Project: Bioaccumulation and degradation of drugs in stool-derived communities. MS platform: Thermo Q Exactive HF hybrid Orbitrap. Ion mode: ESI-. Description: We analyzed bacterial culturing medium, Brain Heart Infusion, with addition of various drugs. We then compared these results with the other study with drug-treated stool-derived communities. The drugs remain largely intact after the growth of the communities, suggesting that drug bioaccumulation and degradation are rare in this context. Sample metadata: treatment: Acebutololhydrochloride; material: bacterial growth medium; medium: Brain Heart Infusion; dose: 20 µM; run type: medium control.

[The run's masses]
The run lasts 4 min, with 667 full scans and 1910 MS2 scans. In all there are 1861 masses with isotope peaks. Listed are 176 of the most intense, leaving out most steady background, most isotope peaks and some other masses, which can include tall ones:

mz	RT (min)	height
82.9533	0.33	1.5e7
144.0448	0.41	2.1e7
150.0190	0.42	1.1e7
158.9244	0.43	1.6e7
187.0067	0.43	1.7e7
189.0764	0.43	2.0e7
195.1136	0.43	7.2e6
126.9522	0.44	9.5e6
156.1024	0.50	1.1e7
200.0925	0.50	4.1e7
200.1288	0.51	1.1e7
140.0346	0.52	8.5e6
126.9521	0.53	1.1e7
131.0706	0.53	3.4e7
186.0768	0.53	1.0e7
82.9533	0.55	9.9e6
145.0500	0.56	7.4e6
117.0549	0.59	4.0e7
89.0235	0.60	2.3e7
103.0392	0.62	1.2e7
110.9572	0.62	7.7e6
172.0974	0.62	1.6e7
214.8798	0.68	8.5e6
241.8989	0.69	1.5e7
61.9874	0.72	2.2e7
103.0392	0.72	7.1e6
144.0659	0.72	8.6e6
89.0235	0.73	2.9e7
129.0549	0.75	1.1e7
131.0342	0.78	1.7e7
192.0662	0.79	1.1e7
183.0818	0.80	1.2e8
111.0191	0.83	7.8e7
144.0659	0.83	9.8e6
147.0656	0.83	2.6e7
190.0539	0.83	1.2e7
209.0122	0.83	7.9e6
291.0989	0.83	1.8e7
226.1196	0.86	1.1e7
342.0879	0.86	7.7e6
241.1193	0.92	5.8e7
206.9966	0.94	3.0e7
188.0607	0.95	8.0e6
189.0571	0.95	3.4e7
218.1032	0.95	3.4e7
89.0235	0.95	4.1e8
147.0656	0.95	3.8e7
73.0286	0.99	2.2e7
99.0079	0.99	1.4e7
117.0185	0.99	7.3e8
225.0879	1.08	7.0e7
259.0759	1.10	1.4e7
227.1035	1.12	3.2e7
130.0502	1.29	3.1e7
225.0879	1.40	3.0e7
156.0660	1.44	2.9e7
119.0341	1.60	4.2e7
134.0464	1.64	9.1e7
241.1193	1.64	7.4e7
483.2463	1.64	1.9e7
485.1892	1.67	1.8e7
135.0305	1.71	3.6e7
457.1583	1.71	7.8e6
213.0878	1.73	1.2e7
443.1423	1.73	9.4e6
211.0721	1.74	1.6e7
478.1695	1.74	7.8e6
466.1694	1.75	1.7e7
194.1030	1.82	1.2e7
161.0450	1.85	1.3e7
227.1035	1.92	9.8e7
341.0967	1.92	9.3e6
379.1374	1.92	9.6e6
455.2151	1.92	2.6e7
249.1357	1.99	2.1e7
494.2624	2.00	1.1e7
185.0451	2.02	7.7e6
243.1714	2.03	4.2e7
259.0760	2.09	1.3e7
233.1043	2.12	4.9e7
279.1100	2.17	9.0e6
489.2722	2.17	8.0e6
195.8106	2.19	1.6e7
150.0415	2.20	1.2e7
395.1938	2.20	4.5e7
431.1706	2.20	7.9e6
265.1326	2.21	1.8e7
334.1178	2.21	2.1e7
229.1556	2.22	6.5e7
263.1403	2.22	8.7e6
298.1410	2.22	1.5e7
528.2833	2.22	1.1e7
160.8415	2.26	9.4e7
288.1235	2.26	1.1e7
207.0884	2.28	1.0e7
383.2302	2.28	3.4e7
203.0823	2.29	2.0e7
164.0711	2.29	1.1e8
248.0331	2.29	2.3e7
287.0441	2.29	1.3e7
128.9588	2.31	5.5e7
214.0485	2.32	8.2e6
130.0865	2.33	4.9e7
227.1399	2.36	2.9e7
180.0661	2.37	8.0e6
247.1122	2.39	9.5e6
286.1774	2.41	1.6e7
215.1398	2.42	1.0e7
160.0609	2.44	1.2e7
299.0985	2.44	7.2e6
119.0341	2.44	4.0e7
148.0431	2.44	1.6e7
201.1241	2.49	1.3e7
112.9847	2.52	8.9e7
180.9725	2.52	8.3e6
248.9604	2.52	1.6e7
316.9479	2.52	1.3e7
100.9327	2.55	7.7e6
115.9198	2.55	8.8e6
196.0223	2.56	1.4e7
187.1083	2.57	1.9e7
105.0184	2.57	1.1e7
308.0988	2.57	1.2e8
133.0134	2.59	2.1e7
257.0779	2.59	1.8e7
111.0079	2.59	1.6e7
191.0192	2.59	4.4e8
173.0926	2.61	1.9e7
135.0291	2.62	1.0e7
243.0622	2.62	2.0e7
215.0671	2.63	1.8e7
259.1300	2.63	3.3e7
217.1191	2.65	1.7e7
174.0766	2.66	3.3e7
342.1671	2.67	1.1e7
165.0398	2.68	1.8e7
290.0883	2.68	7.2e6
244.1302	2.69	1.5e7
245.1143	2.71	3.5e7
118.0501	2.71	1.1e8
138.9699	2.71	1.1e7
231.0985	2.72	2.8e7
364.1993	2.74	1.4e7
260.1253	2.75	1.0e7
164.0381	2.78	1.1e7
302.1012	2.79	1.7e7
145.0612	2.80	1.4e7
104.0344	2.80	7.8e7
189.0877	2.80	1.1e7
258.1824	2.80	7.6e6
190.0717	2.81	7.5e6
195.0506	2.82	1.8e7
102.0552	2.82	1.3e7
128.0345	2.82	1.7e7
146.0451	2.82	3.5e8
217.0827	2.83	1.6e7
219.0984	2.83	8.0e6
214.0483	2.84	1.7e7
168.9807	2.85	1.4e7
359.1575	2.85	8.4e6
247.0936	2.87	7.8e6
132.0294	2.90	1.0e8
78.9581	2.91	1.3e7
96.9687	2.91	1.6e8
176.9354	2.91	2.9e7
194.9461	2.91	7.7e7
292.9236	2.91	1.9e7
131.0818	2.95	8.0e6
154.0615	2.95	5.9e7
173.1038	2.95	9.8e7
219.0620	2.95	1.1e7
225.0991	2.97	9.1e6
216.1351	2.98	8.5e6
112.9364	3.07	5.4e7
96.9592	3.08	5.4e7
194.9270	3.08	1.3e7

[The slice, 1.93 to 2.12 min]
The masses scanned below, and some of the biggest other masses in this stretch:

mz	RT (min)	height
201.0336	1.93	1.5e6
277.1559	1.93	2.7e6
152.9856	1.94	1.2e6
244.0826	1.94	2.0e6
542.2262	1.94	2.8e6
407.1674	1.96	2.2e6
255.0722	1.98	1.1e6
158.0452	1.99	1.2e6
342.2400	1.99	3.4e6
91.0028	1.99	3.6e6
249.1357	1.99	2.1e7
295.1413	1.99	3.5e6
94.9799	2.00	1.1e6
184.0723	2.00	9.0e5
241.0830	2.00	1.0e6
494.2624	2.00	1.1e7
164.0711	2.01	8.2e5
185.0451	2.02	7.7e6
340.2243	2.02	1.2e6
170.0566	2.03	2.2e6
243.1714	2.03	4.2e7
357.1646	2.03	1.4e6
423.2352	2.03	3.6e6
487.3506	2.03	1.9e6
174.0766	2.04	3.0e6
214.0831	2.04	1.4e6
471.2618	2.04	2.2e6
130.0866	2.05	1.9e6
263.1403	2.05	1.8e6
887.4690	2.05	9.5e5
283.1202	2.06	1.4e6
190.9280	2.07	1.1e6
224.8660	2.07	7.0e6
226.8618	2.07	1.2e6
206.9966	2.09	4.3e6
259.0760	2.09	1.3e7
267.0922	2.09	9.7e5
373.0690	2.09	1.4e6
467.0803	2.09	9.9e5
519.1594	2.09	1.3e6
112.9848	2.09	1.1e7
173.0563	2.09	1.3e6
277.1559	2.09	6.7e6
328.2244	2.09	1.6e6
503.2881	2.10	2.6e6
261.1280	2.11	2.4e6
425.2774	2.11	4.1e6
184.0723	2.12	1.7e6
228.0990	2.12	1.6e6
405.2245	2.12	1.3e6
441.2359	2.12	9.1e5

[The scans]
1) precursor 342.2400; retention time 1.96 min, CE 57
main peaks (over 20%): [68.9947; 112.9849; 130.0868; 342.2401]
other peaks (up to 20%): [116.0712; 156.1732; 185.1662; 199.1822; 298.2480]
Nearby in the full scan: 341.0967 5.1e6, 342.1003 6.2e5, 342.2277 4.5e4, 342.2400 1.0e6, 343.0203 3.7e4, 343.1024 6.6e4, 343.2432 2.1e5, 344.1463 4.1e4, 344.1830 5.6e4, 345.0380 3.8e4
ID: Ion C17H32N3O4-, likely [M-H]- of C17H33N3O4; structure open. Estimated probability 0.91.
Fragment ions:
116.0712 C5H10NO2-
130.0868 C6H12NO2-
156.1732 C10H22N-
185.1662 C10H21N2O-
298.2480 C16H32N3O2- (loss of CO2)
342.2401 C17H32N3O4- (precursor)

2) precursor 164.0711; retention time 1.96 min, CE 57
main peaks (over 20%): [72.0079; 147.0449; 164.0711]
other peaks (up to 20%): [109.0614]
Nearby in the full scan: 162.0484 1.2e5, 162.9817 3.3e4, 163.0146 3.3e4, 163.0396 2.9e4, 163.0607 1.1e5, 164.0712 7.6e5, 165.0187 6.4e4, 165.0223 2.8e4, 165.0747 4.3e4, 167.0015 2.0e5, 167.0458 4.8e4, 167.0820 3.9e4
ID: Ion C9H10NO2-, likely [M-H]- of C9H11NO2; structure open. Estimated probability 0.89.
Fragment ions:
72.0079 C2H2NO2- (loss of C7H8)
147.0449 C9H7O2- (loss of NH3)
164.0711 C9H10NO2- (precursor)

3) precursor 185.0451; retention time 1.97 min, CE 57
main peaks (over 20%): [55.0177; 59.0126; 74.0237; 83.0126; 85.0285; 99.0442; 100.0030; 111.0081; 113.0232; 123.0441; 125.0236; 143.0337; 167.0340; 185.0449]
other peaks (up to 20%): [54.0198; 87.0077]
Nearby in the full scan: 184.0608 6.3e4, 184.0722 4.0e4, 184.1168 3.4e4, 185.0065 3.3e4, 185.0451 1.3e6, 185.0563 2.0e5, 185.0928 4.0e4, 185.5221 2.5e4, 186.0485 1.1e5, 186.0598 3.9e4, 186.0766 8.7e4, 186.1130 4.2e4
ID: Neutral losses: H2O to 167.0340, C2H2O to 143.0337, C2H4O2 to 125.0236, C3H2O3 to 99.0442. Ranked ion formulas (unconfirmed): C8H9O5-, score 0.89. Top candidate: [M-H]- of C8H10O5. If C8H9O5-: fragments: 167.0340 C8H7O4-, 143.0337 C6H7O4-, 125.0236 C6H5O3-, 123.0441 C7H7O2-, 113.0232 C5H5O3-, 111.0081 C5H3O3-, 99.0442 C5H7O2-, 87.0077 C3H3O3-, 85.0285 C4H5O2-, 83.0126 C4H3O2-, 59.0126 C2H3O2-, 55.0177 C3H3O-. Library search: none.

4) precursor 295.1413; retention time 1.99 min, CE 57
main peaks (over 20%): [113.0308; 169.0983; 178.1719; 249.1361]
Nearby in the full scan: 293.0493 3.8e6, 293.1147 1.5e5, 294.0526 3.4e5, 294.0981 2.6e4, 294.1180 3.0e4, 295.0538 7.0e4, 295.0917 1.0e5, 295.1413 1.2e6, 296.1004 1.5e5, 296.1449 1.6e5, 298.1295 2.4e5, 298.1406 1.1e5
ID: The ion is C13H19N4O4-. Estimated probability 0.98. Likely class: Carboxylic acids and derivatives. This ion alone may not settle the call.
Fragment ions:
169.0983 C8H13N2O2-
249.1361 C12H17N4O2- (loss of CH2O2)

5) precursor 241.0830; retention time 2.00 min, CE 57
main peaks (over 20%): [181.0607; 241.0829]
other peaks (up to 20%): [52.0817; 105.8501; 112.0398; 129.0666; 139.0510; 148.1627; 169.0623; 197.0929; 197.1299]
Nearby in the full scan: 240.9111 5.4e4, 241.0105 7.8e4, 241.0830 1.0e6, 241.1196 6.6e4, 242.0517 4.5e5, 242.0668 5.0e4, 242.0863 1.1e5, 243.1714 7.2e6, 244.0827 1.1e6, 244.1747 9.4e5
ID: The ion is C10H13N2O5-. A better scan would help confirm this. Estimated probability 0.98.
Fragment ions:
112.0398 C5H6NO2-
129.0666 C5H9N2O2-
139.0510 C6H7N2O2-
169.0623 C7H9N2O3- (loss of C3H4O2)
181.0607 C8H9N2O3- (loss of C2H4O2)
197.0929 C9H13N2O3- (loss of CO2)
241.0829 C10H13N2O5- (precursor)

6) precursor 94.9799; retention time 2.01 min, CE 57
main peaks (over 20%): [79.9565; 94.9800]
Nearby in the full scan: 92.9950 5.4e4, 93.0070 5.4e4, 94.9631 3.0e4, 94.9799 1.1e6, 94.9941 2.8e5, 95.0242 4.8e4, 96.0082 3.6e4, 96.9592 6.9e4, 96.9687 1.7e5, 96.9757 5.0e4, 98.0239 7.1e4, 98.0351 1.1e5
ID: Ion CH3O3S-, likely [M-H]- of CH4O3S; structure open. A better scan would help confirm this. Estimated probability 0.84.
Structure candidates for CH4O3S [M-H]-, most likely first:
0.19 Methanesulfonic acid, CS(=O)(=O)O
0.05 methanesulfinoperoxoic acid, CS(=O)OO
0.76 something else

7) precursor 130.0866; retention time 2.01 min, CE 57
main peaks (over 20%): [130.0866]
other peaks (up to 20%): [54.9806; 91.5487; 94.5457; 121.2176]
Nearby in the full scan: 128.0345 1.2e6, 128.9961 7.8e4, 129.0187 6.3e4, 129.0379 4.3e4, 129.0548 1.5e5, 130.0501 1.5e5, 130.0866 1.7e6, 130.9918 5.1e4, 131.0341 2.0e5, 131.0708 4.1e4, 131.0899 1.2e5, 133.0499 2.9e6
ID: Best ion formula, uncertain: C6H12NO2-. May be an in-source fragment.

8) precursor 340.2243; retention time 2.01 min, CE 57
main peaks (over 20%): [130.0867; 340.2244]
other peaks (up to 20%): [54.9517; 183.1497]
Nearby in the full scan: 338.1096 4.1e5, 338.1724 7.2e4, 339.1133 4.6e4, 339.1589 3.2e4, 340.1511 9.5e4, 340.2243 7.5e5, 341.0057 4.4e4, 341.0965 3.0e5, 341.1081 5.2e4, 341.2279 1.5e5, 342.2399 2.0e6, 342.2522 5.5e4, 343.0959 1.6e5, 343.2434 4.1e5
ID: Ion C17H30N3O4-, likely [M-H]- of C17H31N3O4; structure open. Estimated probability 0.98.
Structure candidates for C17H31N3O4 [M-H]-, most likely first:
0.13 diprotin A, CCC(C)C(N)C(=O)N1CCCC1C(=O)NC(C(=O)O)C(C)CC
0.87 something else
Fragment ions:
130.0867 C6H12NO2-
183.1497 C10H19N2O-
340.2244 C17H30N3O4- (precursor)

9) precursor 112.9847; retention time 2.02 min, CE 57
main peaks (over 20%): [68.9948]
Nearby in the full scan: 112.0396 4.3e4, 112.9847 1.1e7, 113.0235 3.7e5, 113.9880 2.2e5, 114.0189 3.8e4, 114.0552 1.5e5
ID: [M-H]- of C2HF3O2, probably Trifluoroacetic acid, O=C(O)C(F)(F)F. Estimated probability 0.82. Likely class: Carboxylic acids and derivatives.
Structure candidates for C2HF3O2 [M-H]-, most likely first:
0.82 Trifluoroacetic acid, O=C(O)C(F)(F)F
0.18 something else
Fragment ions:
68.9948 CF3- (loss of CO2)

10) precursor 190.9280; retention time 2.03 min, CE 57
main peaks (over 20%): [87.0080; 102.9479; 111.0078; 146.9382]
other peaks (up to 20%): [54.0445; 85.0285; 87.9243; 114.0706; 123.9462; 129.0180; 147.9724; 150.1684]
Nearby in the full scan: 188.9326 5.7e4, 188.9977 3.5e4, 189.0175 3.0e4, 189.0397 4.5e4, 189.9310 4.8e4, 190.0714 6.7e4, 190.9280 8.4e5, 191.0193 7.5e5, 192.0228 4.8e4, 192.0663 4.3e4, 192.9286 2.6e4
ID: Reads as inorganic or metal-containing ion. Estimated probability 0.80.

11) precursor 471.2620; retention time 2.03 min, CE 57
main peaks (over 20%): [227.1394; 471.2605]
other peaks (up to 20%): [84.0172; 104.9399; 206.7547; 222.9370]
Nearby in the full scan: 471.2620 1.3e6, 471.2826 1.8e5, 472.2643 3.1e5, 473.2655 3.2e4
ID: Best ion formula, uncertain: C25H35N4O5-. This ion alone may not settle the call.

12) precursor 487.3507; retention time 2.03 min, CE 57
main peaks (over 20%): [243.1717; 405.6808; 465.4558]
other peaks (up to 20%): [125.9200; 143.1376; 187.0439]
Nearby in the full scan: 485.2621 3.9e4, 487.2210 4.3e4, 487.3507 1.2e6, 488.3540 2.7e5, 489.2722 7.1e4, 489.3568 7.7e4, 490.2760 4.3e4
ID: The ion is C24H47N4O6-. This ion alone may not settle the call.

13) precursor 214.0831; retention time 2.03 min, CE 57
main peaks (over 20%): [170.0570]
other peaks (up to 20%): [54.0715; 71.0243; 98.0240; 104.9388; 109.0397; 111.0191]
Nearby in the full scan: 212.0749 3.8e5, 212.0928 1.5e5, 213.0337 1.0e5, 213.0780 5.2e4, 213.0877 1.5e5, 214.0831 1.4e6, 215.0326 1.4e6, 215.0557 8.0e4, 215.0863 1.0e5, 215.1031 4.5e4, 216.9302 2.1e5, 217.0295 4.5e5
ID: Ion C8H12N3O4-, likely [M-H]- of C8H13N3O4; structure open.

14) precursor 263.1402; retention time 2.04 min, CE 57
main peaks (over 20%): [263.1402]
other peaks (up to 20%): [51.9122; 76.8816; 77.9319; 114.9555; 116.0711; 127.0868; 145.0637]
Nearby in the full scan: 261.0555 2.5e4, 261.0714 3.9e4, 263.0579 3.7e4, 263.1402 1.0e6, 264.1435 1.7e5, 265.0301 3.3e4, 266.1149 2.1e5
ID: [M-H]- of C14H20N2O3; probably Phenylalanylvaline, CC(C)C(NC(=O)C(N)Cc1ccccc1)C(=O)O or a near isomer. Estimated probability 0.72. Likely class: Carboxylic acids and derivatives. A better scan would help confirm this.
Fragment ions:
116.0711 C5H10NO2-
127.0868 C6H11N2O-
145.0637 C10H9O-
263.1402 C14H19N2O3- (precursor)

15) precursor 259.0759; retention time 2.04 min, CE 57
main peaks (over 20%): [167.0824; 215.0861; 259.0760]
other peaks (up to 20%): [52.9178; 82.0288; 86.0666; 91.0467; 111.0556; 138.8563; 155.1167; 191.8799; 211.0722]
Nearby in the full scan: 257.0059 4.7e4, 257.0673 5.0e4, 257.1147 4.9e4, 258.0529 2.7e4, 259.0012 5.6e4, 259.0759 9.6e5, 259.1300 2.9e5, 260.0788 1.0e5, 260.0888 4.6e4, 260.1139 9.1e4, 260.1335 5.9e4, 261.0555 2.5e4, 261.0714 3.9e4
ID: [M-H]- of C10H16N2O4S; a weak lead is PyroGlu-Met, CSCCC(NC(=O)C1CCC(=O)N1)C(=O)O or something close to it. Estimated probability 0.70. Likely class: Carboxylic acids and derivatives.
Fragment ions:
82.0288 C4H4NO-
111.0556 C5H7N2O-
155.1167 C8H15N2O-
167.0824 C8H11N2O2- (loss of C2H4O2S)
211.0722 C9H11N2O4- (loss of CH4S)
215.0861 C9H15N2O2S- (loss of CO2)
259.0760 C10H15N2O4S- (precursor)

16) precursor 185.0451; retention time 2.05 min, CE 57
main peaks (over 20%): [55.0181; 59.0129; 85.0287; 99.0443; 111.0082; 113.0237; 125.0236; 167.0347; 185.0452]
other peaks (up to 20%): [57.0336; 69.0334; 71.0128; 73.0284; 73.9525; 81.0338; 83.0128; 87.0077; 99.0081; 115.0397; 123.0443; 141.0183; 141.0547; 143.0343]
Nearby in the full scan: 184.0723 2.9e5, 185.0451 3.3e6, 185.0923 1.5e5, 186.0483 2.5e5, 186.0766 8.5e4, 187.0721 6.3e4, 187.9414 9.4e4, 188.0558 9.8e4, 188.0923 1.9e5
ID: Best ion formula, uncertain: C8H9O5-. The call may need more than this one scan. Estimated probability 0.72.
Fragment ions:
55.0181 C3H3O-
57.0336 C3H5O-
59.0129 C2H3O2-
69.0334 C4H5O-
71.0128 C3H3O2-
73.0284 C3H5O2-
81.0338 C5H5O-
83.0128 C4H3O2-
85.0287 C4H5O2-
87.0077 C3H3O3- (loss of C5H6O2)
99.0081 C4H3O3- (loss of C4H6O2)
99.0443 C5H7O2- (loss of C3H2O3)
111.0082 C5H3O3- (loss of C3H6O2)
113.0237 C5H5O3- (loss of C3H4O2)
115.0397 C5H7O3- (loss of C3H2O2)
123.0443 C7H7O2- (loss of CH2O3)
125.0236 C6H5O3- (loss of C2H4O2)
141.0183 C6H5O4- (loss of C2H4O)
141.0547 C7H9O3- (loss of CO2)
143.0343 C6H7O4- (loss of C2H2O)
167.0347 C8H7O4- (loss of H2O)
185.0452 C8H9O5- (precursor)

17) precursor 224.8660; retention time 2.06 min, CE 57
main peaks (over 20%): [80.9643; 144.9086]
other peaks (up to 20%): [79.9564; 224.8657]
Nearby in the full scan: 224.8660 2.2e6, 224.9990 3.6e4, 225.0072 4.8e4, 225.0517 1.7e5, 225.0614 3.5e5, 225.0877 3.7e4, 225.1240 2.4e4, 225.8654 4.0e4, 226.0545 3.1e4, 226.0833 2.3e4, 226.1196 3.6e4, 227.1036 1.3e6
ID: Reads as inorganic or metal-containing ion. Estimated probability 0.80.

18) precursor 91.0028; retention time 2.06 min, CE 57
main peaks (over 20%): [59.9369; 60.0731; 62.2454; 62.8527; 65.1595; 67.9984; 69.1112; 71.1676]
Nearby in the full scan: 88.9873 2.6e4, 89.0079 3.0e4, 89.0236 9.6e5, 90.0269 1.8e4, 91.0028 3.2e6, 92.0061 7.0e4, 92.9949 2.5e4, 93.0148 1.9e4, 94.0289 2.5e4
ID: Reads as inorganic or metal-containing ion. A better scan would help confirm this. Estimated probability 0.78.

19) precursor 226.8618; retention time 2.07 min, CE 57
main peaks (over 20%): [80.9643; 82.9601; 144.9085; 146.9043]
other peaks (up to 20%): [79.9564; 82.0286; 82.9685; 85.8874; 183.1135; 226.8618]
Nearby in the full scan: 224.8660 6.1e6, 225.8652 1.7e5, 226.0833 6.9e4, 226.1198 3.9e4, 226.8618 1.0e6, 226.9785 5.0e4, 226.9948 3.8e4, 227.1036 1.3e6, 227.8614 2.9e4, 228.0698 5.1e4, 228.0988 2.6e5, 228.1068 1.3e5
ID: Reads as inorganic or metal-containing ion. Estimated probability 0.80. The spectrum may be mixed.

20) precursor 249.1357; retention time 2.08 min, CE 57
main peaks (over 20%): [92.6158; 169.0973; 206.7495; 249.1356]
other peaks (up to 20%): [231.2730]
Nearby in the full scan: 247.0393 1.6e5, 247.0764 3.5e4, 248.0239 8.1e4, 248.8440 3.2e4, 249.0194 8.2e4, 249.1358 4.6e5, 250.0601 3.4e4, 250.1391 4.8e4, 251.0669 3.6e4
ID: Ion C12H17N4O2-, likely [M-H]- of C12H18N4O2; structure open. A better scan would help confirm this. Estimated probability 0.88.
Structure candidates for C12H18N4O2 [M-H]-, most likely first:
0.20 Cyclo(histidyl-leucyl), CC(C)CC1NC(=O)C(Cc2cnc[nH]2)NC1=O
0.80 something else
Fragment ions:
169.0973 C8H13N2O2- (loss of C4H4N2)
249.1356 C12H17N4O2- (precursor)

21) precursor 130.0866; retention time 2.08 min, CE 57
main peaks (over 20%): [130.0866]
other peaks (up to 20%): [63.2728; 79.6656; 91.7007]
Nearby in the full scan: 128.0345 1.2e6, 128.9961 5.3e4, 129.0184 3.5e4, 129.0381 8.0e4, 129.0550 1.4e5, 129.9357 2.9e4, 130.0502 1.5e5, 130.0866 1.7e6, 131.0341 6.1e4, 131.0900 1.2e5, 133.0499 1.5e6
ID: The ion is C6H12NO2-. May be an in-source fragment.

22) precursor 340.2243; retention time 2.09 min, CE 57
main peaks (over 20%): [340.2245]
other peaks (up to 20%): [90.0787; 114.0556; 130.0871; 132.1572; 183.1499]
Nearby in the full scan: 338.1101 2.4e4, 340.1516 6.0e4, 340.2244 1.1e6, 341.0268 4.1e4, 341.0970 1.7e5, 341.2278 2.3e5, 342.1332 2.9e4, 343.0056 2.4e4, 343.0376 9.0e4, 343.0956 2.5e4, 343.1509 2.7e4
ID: [M-H]- of C17H31N3O4; a weak lead is diprotin A, CCC(C)C(N)C(=O)N1CCCC1C(=O)NC(C(=O)O)C(C)CC or something close to it. Estimated probability 0.54.
Structure candidates for C17H31N3O4 [M-H]-, most likely first:
0.47 diprotin A, CCC(C)C(N)C(=O)N1CCCC1C(=O)NC(C(=O)O)C(C)CC
0.53 something else
Fragment ions:
114.0556 C5H8NO2-
130.0871 C6H12NO2-
183.1499 C10H19N2O-
340.2245 C17H30N3O4- (precursor)

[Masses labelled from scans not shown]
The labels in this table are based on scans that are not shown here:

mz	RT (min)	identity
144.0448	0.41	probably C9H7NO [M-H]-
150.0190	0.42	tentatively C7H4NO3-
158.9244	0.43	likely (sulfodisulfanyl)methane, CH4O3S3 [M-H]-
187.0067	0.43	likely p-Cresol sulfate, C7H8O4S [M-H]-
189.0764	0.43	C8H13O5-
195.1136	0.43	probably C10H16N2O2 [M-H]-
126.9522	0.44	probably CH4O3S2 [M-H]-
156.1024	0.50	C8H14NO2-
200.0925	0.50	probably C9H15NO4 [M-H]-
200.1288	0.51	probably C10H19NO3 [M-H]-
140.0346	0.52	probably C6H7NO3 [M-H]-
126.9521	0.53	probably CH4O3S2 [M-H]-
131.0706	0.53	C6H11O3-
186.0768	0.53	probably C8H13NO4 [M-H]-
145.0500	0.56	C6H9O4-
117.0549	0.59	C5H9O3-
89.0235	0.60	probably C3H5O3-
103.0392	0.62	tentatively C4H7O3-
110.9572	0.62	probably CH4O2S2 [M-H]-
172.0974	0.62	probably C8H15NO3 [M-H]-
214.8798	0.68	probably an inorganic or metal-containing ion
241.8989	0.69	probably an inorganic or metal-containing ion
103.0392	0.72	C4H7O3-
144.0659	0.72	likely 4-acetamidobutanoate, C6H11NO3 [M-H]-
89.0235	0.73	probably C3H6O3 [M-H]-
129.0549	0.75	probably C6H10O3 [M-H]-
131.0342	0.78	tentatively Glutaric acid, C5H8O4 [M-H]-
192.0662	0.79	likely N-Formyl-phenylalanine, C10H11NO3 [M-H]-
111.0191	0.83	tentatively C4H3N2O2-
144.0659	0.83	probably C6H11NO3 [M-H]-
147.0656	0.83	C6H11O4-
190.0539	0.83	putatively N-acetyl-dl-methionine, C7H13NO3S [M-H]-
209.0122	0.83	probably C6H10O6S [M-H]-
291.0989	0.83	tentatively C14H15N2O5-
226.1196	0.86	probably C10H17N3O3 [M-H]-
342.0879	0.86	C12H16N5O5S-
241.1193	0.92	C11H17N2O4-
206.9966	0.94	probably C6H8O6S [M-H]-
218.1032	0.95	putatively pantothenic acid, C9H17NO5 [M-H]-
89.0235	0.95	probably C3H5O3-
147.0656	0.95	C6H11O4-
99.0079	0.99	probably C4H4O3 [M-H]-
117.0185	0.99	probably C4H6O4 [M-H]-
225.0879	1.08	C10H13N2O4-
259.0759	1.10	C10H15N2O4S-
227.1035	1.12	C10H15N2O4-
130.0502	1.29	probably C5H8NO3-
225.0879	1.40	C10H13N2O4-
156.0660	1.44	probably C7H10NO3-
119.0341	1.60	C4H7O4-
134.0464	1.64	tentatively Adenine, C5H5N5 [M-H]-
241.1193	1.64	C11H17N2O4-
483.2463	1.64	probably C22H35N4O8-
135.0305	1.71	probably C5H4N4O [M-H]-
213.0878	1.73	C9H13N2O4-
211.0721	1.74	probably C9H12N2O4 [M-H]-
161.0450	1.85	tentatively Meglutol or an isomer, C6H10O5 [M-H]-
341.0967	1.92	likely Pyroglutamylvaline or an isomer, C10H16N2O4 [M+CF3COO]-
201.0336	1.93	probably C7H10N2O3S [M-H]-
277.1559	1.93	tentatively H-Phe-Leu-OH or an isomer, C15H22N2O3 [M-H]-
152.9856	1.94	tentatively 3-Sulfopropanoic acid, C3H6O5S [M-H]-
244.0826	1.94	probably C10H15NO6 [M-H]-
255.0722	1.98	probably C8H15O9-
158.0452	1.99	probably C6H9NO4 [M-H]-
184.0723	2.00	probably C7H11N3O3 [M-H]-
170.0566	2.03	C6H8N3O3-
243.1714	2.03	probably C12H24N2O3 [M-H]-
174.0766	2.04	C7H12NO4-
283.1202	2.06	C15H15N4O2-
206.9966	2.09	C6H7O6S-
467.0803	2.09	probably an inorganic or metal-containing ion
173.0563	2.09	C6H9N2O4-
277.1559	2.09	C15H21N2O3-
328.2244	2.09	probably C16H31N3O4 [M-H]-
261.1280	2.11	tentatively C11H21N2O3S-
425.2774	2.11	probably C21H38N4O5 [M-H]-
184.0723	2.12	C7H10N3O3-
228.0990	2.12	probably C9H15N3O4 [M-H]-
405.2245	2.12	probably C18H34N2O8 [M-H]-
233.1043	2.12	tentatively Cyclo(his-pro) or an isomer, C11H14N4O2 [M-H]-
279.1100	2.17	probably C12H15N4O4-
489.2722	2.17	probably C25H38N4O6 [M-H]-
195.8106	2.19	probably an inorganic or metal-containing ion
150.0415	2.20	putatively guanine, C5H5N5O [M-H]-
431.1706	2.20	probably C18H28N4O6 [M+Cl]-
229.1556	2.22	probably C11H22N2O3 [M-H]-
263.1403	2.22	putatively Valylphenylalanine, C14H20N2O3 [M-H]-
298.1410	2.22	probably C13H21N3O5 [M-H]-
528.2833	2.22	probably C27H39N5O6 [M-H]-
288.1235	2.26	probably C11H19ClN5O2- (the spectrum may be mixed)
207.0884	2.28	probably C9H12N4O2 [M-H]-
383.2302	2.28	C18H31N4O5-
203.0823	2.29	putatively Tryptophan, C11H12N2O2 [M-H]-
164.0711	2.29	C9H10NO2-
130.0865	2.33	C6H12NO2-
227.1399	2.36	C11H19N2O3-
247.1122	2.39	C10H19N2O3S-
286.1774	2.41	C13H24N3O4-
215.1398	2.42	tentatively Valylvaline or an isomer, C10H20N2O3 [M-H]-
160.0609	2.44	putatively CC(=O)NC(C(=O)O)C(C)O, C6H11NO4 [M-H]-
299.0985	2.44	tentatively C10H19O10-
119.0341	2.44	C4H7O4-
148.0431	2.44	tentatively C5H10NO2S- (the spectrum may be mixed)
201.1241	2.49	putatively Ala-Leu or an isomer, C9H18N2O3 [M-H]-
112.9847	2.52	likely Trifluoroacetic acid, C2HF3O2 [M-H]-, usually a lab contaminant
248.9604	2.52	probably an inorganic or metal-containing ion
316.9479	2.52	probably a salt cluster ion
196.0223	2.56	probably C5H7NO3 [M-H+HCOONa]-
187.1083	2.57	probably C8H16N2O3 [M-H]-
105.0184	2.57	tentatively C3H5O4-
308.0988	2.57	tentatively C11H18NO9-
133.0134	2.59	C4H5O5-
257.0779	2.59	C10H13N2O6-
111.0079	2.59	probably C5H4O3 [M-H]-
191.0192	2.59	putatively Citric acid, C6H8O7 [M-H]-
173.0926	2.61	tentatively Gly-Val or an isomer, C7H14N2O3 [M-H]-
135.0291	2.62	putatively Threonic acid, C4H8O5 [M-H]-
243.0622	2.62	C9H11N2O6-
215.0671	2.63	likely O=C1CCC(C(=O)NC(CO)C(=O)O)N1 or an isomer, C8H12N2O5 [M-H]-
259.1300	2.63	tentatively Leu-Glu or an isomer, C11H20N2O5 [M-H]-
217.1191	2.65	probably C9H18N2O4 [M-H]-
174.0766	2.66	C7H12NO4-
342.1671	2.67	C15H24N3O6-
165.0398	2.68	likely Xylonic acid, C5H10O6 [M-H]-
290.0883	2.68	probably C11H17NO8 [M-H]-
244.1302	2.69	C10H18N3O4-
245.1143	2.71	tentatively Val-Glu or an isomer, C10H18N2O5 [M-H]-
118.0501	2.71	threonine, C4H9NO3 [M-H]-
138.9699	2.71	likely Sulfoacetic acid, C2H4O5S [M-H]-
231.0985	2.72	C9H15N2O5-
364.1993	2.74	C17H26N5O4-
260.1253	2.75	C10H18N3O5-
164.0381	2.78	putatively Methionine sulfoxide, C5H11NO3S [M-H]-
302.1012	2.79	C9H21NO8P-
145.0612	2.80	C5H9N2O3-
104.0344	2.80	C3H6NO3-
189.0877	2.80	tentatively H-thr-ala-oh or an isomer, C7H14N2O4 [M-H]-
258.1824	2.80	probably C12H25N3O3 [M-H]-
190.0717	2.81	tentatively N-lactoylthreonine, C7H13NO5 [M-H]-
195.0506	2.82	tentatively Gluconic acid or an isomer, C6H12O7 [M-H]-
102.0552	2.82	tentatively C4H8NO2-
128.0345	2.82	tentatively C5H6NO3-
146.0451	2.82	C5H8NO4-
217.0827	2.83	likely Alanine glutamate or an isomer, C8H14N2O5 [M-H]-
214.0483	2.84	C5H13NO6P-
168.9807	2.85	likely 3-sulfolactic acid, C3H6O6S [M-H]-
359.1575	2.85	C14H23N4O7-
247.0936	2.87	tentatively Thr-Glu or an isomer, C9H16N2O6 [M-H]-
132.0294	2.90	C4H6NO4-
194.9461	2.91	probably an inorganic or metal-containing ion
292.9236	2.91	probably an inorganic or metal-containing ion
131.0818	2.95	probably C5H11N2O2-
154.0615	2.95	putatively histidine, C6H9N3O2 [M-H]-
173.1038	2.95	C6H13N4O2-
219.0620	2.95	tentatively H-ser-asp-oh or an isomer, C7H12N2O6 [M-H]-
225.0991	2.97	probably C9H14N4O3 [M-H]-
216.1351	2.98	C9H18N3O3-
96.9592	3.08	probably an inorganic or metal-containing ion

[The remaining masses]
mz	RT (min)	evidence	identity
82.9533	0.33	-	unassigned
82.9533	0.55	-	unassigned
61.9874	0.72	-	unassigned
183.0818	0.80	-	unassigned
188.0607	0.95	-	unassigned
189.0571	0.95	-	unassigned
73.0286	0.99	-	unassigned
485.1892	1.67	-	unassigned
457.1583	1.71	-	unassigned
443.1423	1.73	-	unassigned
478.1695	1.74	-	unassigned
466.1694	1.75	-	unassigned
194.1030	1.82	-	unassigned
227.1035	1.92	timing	probably [M-H]- of the molecule that gives 341.0967 (likely Pyroglutamylvaline or an isomer)
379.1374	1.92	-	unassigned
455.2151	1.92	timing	probably [2M-H]- of the molecule that gives 341.0967 (likely Pyroglutamylvaline or an isomer)
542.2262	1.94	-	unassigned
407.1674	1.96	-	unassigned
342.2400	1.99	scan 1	probably C17H33N3O4 [M-H]-
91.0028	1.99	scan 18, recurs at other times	probably an inorganic or metal-containing ion (perhaps background, or a peak's tail)
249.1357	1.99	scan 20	probably C12H18N4O2 [M-H]-
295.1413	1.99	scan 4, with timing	probably [M+HCOO]- of the molecule that gives 249.1357 (C12H18N4O2)
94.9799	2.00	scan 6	probably CH4O3S [M-H]-
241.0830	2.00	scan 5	probably C10H13N2O5-
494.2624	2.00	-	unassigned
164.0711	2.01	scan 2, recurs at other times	probably C9H11NO2 [M-H]- (perhaps background, or a peak's tail)
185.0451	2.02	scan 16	tentatively C8H9O5-
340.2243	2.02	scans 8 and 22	tentatively diprotin A or an isomer, C17H31N3O4 [M-H]-
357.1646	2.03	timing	probably [M+CF3COO]- of the molecule that gives 243.1714 (C12H24N2O3)
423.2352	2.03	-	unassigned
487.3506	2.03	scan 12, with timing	probably [2M-H]- of the molecule that gives 243.1714 (C12H24N2O3)
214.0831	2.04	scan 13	probably C8H13N3O4 [M-H]-
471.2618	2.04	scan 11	tentatively C25H35N4O5-
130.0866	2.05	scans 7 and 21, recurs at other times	tentatively C6H12NO2- (perhaps background, or a peak's tail)
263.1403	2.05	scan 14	likely Phenylalanylvaline or an isomer, C14H20N2O3 [M-H]-
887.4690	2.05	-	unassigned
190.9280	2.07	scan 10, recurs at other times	probably an inorganic or metal-containing ion (perhaps background, or a peak's tail)
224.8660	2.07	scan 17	probably an inorganic or metal-containing ion
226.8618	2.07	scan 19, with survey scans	probably an isotope peak of 224.8660
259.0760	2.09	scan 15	tentatively PyroGlu-Met or an isomer, C10H16N2O4S [M-H]-
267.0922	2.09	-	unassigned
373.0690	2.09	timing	probably [M+CF3COO]- of the molecule that gives 259.0760 (tentatively PyroGlu-Met or an isomer)
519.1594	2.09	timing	probably [2M-H]- of the molecule that gives 259.0760 (tentatively PyroGlu-Met or an isomer)
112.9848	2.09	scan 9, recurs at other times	likely Trifluoroacetic acid, C2HF3O2 [M-H]-, usually a lab contaminant (perhaps background, or a peak's tail)
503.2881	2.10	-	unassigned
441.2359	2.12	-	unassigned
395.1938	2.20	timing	probably [M-H]- of the molecule that gives 431.1706 (C18H28N4O6)
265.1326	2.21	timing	probably [M+Cl]- of the molecule that gives 229.1556 (C11H22N2O3)
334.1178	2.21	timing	probably [M+Cl]- of the molecule that gives 298.1410 (C13H21N3O5)
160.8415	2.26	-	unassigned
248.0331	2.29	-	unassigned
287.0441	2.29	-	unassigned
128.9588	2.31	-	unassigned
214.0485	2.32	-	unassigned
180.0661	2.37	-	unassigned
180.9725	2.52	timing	probably [M-H+HCOONa]- of the molecule that gives 112.9847 (likely Trifluoroacetic acid), usually a lab contaminant
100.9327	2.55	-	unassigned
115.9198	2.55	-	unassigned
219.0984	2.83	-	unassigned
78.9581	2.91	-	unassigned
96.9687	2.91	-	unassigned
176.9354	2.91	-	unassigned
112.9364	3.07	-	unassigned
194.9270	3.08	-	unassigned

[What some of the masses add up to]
- At 1.92 min, 3 masses probably come from one molecule, likely Pyroglutamylvaline or an isomer (C10H16N2O4): 341.0967 [M+CF3COO]-, 227.1035 [M-H]- and 455.2151 [2M-H]-.
- At 1.99 min, 2 masses probably come from one molecule, C12H18N4O2: 249.1357 [M-H]- and 295.1413 [M+HCOO]-.
- At 2.03 min, 3 masses probably come from one molecule, C12H24N2O3: 243.1714 [M-H]-, 357.1646 [M+CF3COO]- and 487.3506 [2M-H]-.
- At 2.09 min, 3 masses probably come from one molecule, tentatively PyroGlu-Met or an isomer (C10H16N2O4S): 259.0760 [M-H]-, 373.0690 [M+CF3COO]- and 519.1594 [2M-H]-.
- At 2.20 min, 2 masses probably come from one molecule, C18H28N4O6: 431.1706 [M+Cl]- and 395.1938 [M-H]-.
- At 2.22 min, 2 masses probably come from one molecule, C11H22N2O3: 229.1556 [M-H]- and 265.1326 [M+Cl]-.
- At 2.22 min, 2 masses probably come from one molecule, C13H21N3O5: 298.1410 [M-H]- and 334.1178 [M+Cl]-.
- At 2.52 min, 2 masses probably come from one molecule, likely Trifluoroacetic acid (C2HF3O2), usually a lab contaminant: 112.9847 [M-H]- and 180.9725 [M-H+HCOONa]-.